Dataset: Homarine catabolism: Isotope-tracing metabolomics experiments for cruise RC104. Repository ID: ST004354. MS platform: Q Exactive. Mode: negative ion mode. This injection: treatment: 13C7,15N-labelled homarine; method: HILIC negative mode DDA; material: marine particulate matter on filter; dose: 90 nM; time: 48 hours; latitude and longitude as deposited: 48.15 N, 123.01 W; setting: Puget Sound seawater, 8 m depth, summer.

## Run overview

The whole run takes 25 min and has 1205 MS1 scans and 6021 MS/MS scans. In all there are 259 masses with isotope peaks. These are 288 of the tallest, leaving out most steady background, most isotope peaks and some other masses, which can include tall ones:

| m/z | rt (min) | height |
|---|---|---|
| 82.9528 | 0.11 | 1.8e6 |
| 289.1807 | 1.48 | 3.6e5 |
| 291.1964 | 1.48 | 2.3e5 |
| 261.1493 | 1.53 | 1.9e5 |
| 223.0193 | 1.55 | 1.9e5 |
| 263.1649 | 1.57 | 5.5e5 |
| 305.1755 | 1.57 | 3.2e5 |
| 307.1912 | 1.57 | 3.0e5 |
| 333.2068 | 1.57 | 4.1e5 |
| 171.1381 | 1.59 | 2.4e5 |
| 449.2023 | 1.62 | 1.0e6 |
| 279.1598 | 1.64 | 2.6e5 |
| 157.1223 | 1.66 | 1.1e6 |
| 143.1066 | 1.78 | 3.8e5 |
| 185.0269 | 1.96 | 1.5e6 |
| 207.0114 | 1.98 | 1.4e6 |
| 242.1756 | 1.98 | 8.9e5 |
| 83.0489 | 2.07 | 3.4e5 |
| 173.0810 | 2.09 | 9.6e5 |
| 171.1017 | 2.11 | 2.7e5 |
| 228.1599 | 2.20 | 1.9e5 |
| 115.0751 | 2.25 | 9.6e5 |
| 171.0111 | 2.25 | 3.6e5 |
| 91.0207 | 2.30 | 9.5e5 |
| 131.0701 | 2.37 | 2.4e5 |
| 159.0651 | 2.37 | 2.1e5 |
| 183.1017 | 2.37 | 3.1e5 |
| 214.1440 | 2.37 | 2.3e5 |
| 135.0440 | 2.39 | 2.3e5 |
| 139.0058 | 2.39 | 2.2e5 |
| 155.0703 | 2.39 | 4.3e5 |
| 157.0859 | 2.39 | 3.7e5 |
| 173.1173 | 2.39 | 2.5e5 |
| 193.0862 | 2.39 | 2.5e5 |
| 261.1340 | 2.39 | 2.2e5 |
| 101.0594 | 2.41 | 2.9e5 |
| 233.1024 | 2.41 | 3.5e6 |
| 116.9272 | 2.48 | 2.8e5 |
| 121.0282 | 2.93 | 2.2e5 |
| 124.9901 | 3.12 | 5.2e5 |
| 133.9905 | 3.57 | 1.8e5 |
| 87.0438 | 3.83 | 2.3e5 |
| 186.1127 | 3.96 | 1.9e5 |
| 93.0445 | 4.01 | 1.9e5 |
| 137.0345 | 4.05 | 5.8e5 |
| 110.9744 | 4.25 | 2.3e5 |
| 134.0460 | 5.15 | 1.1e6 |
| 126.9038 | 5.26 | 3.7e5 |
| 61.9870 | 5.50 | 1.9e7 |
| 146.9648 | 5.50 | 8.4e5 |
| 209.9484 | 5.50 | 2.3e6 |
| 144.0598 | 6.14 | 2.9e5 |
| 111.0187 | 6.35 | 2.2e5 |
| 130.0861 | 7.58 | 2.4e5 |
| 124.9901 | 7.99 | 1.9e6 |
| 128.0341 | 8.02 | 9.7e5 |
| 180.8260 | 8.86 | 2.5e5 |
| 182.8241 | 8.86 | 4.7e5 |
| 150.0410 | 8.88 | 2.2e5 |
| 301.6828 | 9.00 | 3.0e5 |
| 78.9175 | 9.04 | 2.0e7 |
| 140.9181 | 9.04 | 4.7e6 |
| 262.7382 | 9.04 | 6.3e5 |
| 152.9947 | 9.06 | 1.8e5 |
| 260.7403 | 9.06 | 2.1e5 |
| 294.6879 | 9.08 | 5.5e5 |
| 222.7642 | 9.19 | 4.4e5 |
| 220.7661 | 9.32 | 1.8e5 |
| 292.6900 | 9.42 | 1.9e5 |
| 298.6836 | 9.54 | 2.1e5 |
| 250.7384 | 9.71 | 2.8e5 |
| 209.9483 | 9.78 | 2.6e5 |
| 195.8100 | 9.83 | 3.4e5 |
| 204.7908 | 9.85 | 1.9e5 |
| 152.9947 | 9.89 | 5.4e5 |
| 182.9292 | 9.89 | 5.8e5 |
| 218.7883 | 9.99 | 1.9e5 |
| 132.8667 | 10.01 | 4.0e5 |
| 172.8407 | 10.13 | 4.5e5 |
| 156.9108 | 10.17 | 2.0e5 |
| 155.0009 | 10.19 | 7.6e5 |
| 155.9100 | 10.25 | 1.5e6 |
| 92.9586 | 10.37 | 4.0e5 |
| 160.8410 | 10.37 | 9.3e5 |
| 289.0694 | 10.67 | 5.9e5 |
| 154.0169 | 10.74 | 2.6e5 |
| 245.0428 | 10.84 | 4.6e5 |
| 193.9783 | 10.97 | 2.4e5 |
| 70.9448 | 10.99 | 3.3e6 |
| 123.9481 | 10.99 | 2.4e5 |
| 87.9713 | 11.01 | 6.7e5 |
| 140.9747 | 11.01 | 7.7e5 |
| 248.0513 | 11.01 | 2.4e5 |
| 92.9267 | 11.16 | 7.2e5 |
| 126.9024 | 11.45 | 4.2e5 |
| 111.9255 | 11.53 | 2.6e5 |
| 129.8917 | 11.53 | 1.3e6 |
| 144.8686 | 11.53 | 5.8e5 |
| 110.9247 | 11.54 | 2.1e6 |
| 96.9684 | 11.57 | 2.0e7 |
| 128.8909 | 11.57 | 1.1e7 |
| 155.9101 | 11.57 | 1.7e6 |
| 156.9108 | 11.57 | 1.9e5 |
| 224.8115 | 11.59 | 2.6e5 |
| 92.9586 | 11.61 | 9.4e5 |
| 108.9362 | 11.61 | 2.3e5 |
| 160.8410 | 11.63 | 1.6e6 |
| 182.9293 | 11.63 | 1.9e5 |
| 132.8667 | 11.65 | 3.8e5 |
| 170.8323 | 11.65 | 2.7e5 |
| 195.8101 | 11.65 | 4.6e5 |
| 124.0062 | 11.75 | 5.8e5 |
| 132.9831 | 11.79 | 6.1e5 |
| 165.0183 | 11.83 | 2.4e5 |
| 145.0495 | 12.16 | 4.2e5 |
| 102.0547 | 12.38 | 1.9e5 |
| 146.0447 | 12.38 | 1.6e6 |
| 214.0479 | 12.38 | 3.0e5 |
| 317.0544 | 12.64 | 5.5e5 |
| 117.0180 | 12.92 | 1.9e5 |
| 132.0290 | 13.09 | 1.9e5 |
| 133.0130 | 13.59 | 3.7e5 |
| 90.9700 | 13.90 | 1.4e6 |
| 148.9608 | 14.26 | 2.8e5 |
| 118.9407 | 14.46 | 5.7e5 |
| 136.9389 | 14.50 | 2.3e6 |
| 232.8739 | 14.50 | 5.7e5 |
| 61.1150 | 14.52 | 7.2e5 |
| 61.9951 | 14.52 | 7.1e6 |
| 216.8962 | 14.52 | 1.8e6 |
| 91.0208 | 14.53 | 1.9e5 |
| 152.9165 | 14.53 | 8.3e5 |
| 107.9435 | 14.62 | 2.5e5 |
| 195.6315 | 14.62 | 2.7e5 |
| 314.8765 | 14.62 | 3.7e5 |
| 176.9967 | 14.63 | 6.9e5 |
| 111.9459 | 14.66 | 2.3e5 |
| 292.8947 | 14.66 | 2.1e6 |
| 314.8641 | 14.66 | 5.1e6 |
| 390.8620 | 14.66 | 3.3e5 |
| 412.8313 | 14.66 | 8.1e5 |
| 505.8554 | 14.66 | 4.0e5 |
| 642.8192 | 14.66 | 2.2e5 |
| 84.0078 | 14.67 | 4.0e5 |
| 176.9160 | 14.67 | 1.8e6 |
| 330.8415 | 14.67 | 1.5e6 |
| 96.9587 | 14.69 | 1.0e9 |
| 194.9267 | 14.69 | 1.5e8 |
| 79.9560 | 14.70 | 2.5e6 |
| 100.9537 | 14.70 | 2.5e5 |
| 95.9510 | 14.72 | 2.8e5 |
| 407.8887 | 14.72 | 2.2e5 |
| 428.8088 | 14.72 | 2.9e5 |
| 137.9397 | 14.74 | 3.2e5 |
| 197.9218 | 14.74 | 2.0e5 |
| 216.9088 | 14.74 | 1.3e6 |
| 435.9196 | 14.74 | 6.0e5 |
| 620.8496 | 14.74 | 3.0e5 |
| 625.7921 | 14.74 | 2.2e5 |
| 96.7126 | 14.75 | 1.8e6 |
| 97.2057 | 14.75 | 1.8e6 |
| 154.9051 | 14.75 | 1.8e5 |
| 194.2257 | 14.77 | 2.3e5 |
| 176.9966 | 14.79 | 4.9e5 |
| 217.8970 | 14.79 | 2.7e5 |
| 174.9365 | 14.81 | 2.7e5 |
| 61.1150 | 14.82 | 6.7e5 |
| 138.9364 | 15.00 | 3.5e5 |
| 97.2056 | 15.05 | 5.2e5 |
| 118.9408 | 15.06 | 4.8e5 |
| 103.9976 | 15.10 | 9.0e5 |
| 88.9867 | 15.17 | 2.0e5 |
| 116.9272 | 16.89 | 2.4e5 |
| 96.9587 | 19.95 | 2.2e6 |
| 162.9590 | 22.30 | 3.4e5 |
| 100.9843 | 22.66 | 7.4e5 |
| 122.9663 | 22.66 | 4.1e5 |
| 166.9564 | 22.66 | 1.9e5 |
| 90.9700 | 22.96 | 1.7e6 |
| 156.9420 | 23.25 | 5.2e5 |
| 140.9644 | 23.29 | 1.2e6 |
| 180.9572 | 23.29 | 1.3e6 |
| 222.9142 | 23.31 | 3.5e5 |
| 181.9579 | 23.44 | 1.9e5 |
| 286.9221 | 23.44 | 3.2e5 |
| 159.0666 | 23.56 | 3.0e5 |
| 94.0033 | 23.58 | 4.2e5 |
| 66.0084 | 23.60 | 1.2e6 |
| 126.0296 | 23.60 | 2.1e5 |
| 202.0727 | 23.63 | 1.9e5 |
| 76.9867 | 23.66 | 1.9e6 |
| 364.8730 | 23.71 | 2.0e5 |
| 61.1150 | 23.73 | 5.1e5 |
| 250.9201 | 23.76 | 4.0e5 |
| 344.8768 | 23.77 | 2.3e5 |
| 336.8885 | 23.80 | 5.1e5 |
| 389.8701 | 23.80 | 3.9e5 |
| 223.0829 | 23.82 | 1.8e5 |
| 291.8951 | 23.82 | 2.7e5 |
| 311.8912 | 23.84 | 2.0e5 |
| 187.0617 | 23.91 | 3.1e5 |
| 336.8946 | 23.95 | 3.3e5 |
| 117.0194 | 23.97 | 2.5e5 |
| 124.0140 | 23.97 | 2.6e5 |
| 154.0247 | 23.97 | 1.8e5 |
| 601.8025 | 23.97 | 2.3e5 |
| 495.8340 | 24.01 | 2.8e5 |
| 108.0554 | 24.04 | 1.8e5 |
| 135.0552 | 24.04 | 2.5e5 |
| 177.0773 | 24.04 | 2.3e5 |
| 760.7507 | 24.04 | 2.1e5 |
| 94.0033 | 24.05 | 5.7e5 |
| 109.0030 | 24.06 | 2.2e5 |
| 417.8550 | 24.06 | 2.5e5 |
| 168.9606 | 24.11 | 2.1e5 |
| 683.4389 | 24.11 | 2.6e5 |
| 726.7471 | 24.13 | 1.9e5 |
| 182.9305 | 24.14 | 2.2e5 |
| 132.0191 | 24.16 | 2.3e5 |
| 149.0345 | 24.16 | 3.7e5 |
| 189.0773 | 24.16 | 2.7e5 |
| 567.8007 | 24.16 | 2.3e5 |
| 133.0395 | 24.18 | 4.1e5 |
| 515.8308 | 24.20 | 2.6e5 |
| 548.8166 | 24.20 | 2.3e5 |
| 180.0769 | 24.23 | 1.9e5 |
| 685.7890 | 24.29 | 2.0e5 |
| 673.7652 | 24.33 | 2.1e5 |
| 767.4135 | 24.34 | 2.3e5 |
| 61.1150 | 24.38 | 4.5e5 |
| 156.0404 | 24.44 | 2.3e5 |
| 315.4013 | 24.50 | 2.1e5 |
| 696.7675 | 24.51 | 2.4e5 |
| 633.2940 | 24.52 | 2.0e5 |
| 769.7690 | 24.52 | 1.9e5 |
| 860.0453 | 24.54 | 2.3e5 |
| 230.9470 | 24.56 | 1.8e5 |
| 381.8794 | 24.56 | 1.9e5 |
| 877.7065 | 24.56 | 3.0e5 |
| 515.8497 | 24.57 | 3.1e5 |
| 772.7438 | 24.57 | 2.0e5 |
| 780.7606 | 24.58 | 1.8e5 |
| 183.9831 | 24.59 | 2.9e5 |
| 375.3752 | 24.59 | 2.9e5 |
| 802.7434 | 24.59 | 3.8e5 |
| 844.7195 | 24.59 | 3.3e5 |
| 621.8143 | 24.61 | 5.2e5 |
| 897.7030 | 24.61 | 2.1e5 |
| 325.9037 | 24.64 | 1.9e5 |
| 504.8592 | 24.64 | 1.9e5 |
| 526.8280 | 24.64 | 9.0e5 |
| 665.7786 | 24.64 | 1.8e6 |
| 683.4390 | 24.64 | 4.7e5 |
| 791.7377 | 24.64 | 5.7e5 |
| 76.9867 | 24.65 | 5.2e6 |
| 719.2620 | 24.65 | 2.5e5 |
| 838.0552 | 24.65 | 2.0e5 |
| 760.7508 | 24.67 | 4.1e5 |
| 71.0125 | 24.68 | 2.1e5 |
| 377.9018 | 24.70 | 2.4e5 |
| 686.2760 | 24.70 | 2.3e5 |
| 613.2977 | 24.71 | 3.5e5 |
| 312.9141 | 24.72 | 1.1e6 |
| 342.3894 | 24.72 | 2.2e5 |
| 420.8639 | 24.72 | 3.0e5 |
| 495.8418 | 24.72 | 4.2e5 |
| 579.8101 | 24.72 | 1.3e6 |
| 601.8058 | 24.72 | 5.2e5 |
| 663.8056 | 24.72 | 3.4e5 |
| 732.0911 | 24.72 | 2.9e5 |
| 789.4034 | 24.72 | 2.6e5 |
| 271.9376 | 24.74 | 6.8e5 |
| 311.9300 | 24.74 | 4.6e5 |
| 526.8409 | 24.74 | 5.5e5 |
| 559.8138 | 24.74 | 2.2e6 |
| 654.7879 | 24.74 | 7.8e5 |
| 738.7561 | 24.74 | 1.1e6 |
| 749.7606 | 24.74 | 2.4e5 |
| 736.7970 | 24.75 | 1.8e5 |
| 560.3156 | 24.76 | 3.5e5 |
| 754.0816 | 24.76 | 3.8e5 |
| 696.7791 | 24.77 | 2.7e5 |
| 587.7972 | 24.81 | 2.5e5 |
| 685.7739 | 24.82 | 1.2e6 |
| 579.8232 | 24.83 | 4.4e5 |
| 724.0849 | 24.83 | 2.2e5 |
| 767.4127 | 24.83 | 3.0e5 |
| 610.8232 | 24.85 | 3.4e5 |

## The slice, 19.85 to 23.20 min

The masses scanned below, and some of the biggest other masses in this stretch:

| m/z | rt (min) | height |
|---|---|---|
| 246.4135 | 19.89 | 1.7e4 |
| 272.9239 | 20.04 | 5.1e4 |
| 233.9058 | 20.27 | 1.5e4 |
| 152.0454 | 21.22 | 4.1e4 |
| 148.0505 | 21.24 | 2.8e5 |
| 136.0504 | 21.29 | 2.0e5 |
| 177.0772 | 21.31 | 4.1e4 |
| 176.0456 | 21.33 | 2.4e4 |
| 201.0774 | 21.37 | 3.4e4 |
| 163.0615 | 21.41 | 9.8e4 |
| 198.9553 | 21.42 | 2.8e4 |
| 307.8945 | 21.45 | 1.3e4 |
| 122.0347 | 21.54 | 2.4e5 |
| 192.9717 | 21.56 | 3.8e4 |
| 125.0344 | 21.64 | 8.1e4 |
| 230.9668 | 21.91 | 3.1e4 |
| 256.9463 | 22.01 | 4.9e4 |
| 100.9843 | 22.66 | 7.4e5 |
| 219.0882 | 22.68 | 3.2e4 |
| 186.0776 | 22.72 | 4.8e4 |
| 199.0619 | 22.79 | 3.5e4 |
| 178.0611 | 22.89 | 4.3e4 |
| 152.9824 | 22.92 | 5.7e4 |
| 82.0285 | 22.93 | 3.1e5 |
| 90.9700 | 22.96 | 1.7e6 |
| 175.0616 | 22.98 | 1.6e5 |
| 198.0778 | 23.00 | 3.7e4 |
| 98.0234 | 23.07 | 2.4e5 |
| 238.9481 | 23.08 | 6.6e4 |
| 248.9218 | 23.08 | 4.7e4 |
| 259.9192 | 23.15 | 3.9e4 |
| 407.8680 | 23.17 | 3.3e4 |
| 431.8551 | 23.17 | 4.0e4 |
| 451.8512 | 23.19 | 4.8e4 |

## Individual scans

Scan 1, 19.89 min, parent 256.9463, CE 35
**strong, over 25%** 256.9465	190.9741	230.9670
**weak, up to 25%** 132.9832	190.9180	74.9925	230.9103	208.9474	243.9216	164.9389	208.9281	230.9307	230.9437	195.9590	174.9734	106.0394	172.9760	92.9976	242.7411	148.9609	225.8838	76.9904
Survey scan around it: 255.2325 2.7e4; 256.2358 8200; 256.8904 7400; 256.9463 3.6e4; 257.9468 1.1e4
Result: Likely inorganic or metal-containing ion. (p = 0.80)

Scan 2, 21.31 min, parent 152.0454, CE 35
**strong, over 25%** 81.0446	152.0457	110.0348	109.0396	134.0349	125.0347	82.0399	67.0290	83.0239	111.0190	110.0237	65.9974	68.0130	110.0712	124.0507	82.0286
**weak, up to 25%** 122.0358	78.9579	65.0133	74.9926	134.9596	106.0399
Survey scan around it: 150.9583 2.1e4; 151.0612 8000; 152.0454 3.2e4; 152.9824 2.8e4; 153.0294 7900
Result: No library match. Formula: undetermined. Neutral losses: H2O to 134.0349, HCN to 125.0347, C2H2O to 110.0348, HNCO to 109.0396. Low-mass fragments fit 122.0358 C5H4N3O-.

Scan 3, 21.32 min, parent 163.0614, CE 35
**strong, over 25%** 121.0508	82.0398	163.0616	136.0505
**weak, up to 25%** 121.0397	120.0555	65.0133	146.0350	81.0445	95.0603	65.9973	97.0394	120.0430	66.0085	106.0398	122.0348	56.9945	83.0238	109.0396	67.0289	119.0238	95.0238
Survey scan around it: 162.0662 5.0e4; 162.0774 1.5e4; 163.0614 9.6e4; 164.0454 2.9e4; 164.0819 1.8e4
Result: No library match. Formula: undetermined. Neutral losses: HCN to 136.0505, C2H2O to 121.0508, HNCO to 120.0555.

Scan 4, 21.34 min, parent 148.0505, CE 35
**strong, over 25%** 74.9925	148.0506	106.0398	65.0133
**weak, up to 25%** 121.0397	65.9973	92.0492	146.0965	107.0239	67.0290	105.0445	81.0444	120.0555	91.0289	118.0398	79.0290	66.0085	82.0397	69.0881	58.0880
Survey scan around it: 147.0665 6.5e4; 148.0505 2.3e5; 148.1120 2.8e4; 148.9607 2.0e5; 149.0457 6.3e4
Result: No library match. Formula: undetermined. Neutral losses: HCN to 121.0397, C2H2O to 106.0398.

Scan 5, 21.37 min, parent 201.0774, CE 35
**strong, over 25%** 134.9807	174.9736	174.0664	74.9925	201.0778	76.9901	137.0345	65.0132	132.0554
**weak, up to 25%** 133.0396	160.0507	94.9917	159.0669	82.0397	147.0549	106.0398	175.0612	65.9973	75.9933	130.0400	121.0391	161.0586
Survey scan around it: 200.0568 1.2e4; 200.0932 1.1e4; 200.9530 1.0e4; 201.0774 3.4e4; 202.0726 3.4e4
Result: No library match. Formula: undetermined. Neutral losses: HCN to 174.0664, C2H2O to 159.0669. Low-mass fragments fit 159.0669 C7H11O4-.

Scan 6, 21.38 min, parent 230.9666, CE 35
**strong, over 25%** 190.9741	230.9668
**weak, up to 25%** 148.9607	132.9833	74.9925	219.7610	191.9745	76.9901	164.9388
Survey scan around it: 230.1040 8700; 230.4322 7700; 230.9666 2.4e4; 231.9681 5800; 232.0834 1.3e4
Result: Likely inorganic or metal-containing ion. (p = 0.80)

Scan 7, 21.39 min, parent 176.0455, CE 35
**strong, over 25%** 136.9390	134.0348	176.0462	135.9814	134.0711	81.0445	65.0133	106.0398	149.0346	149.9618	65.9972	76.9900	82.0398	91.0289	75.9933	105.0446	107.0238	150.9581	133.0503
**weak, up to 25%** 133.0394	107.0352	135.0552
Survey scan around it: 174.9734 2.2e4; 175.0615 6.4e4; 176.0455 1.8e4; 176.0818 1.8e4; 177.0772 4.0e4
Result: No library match. Formula: undetermined. Neutral losses: HCN to 149.0346, C2H2O to 134.0348. Low-mass fragments fit 107.0352 C3H7O4-. The spectrum may be mixed.

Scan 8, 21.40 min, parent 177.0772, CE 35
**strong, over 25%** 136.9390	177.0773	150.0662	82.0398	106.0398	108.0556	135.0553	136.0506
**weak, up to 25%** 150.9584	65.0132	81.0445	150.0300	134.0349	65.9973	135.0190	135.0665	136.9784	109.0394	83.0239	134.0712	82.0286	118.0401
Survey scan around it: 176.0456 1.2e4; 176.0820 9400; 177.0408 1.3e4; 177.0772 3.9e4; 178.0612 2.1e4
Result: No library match. Formula: undetermined. Neutral losses: HCN to 150.0662, C2H2O to 135.0665, HNCO to 134.0712.

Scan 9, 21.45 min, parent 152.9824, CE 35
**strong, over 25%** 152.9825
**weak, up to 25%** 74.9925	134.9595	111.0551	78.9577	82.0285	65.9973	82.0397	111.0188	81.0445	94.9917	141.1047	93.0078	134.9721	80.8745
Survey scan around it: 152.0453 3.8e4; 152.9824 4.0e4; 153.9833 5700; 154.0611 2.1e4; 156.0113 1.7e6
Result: Ion formula probably C6HO5-. Possibly formed in the source.

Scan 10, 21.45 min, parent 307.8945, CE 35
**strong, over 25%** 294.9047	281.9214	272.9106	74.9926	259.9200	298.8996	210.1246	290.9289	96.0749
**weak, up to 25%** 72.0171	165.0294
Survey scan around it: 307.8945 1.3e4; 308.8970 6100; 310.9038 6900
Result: Likely inorganic or metal-containing ion. (p = 0.65)

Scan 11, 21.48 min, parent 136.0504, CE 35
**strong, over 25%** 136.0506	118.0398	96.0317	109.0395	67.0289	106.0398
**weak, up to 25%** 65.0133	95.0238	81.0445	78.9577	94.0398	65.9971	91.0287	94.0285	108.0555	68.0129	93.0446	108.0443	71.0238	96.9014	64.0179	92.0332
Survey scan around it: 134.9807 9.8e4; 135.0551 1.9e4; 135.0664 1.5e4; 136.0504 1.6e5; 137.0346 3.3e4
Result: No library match. Formula: undetermined. Neutral losses: H2O to 118.0398, HCN to 109.0395, CH2O to 106.0398, C2H2O to 94.0398.

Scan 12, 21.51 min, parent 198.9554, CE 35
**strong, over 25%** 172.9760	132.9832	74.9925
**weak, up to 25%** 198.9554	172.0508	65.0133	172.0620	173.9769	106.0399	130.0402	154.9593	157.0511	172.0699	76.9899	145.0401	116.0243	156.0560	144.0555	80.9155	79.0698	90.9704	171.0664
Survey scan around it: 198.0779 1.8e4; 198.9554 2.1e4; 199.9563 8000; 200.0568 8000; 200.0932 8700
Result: Likely inorganic or metal-containing ion. (p = 0.80)

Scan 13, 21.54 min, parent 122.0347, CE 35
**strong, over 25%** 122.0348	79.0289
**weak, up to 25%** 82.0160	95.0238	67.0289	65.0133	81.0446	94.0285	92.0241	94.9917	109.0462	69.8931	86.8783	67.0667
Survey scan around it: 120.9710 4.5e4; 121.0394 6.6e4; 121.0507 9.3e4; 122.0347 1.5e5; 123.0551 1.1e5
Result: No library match. Formula: undetermined. Neutral losses: HCN to 95.0238, CH2O to 92.0241, HNCO to 79.0289.

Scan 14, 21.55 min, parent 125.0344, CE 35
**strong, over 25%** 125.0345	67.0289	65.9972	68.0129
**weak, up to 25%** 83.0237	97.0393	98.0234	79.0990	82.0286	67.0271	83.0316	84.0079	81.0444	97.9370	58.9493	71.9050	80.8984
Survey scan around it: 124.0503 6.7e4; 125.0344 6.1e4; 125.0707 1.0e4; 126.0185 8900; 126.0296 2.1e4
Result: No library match. Formula: undetermined. Neutral losses: HCN to 98.0234, CO to 97.0393, C2H2O to 83.0237, HNCO to 82.0286.

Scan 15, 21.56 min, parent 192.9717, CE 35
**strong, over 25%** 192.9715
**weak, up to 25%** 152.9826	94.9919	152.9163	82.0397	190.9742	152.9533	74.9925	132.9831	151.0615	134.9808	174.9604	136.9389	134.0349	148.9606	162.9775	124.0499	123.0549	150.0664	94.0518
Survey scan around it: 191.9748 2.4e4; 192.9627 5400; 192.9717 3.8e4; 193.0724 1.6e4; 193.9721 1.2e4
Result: Likely inorganic or metal-containing ion. (p = 0.80)

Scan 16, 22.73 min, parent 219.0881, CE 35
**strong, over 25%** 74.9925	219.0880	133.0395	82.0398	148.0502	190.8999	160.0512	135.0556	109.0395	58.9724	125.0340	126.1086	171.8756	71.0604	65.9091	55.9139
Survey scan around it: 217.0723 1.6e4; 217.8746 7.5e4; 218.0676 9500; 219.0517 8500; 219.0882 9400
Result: Ion formula probably C10H11N4O2-. This scan alone may not settle the call.

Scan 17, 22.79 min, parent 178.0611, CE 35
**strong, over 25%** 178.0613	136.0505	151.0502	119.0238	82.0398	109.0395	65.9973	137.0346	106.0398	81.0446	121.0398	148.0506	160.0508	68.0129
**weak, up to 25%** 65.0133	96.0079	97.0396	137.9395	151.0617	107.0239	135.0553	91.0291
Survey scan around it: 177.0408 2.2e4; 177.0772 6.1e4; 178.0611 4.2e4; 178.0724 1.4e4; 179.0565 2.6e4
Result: Ion formula probably C8H8N3O2-. This scan alone may not settle the call.

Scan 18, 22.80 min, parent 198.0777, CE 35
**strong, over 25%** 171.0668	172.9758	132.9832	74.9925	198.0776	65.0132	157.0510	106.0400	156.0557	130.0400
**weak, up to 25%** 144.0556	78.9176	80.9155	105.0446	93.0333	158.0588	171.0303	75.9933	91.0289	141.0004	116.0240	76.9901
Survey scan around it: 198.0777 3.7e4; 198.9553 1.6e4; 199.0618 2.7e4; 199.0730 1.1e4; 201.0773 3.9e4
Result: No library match. Formula: undetermined. Neutral losses: HCN to 171.0668. Low-mass fragments fit 171.0668 C8H11O4-, 157.0510 C7H9O4-.

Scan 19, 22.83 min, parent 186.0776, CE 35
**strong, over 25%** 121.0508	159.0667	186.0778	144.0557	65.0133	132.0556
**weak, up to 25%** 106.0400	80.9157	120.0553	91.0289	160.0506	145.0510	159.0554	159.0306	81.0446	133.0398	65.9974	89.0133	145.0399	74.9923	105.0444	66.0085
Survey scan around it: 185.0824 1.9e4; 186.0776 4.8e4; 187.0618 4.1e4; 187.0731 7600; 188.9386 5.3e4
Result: The ion is C9H8N5-. This scan alone may not settle the call.

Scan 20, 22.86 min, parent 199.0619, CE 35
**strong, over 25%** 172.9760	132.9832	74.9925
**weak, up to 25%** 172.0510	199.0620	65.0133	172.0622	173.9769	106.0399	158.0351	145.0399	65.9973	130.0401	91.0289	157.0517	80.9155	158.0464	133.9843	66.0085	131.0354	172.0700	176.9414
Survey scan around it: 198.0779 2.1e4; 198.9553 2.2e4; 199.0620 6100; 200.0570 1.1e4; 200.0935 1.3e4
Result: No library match. Formula: undetermined. The spectrum may be mixed.

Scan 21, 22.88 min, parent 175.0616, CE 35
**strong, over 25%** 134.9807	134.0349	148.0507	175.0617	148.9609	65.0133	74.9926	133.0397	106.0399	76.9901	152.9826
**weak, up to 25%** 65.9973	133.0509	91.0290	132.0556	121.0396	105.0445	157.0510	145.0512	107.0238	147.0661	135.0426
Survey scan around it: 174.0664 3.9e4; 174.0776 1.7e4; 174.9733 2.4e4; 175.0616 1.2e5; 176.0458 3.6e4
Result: Ion formula probably C7H11O5-. Much of the strong signal is not assigned to this ion.

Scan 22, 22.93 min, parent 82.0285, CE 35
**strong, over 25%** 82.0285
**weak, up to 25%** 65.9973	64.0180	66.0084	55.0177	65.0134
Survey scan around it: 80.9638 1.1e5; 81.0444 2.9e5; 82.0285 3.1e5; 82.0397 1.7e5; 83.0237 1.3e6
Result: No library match. Formula: undetermined. Neutral losses: H2O to 64.0180, HCN to 55.0177.

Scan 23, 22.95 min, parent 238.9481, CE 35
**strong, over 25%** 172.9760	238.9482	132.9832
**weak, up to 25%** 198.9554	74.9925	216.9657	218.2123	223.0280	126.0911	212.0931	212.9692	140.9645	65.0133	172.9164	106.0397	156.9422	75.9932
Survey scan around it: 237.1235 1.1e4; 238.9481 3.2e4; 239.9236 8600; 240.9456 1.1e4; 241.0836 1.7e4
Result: Likely inorganic or metal-containing ion. (p = 0.80)

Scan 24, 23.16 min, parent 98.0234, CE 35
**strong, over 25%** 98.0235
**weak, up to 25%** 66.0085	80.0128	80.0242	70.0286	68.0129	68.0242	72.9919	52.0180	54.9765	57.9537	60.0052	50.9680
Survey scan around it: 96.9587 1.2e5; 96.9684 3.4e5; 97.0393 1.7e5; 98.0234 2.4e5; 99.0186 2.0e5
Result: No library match. Formula: undetermined. Neutral losses: H2O to 80.0128, CO to 70.0286, CH2O to 68.0129, CH2O2 to 52.0180.

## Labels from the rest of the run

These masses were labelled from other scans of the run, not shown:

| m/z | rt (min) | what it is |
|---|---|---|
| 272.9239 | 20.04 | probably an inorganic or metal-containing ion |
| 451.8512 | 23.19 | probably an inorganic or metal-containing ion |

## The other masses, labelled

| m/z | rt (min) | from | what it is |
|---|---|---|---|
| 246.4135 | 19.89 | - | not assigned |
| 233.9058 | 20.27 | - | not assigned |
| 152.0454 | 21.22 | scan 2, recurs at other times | not assigned (perhaps background, or a peak's tail) |
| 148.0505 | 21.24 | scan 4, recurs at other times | not assigned (perhaps background, or a peak's tail) |
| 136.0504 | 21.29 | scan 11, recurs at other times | not assigned (perhaps background, or a peak's tail) |
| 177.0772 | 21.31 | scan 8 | not assigned |
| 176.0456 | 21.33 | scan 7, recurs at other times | not assigned (perhaps background, or a peak's tail) |
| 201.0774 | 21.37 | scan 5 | not assigned |
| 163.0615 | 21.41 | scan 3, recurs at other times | not assigned (perhaps background, or a peak's tail) |
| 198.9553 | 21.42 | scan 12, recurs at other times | probably an inorganic or metal-containing ion (perhaps background, or a peak's tail) |
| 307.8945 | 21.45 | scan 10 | probably an inorganic or metal-containing ion |
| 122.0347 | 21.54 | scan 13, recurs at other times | not assigned (perhaps background, or a peak's tail) |
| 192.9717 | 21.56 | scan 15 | probably an inorganic or metal-containing ion |
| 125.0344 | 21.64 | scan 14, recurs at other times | not assigned (perhaps background, or a peak's tail) |
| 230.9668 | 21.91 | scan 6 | probably an inorganic or metal-containing ion |
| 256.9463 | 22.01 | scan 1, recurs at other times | probably an inorganic or metal-containing ion (perhaps background, or a peak's tail) |
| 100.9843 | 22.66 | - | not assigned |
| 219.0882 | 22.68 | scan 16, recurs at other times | tentatively C10H11N4O2- (perhaps background, or a peak's tail) |
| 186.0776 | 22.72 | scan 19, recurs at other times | probably C9H8N5- (perhaps background, or a peak's tail) |
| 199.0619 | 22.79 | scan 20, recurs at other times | not assigned (perhaps background, or a peak's tail) |
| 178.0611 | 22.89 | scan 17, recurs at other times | tentatively C8H8N3O2- (perhaps background, or a peak's tail) |
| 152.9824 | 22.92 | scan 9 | tentatively C6HO5- |
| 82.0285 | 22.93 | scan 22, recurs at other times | not assigned (perhaps background, or a peak's tail) |
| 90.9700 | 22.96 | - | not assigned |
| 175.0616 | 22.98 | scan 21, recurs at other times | tentatively C7H11O5- (the spectrum may be mixed) (perhaps background, or a peak's tail) |
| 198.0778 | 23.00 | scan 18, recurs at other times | not assigned (perhaps background, or a peak's tail) |
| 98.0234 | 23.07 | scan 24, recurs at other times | not assigned (perhaps background, or a peak's tail) |
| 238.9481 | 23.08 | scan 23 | probably an inorganic or metal-containing ion |
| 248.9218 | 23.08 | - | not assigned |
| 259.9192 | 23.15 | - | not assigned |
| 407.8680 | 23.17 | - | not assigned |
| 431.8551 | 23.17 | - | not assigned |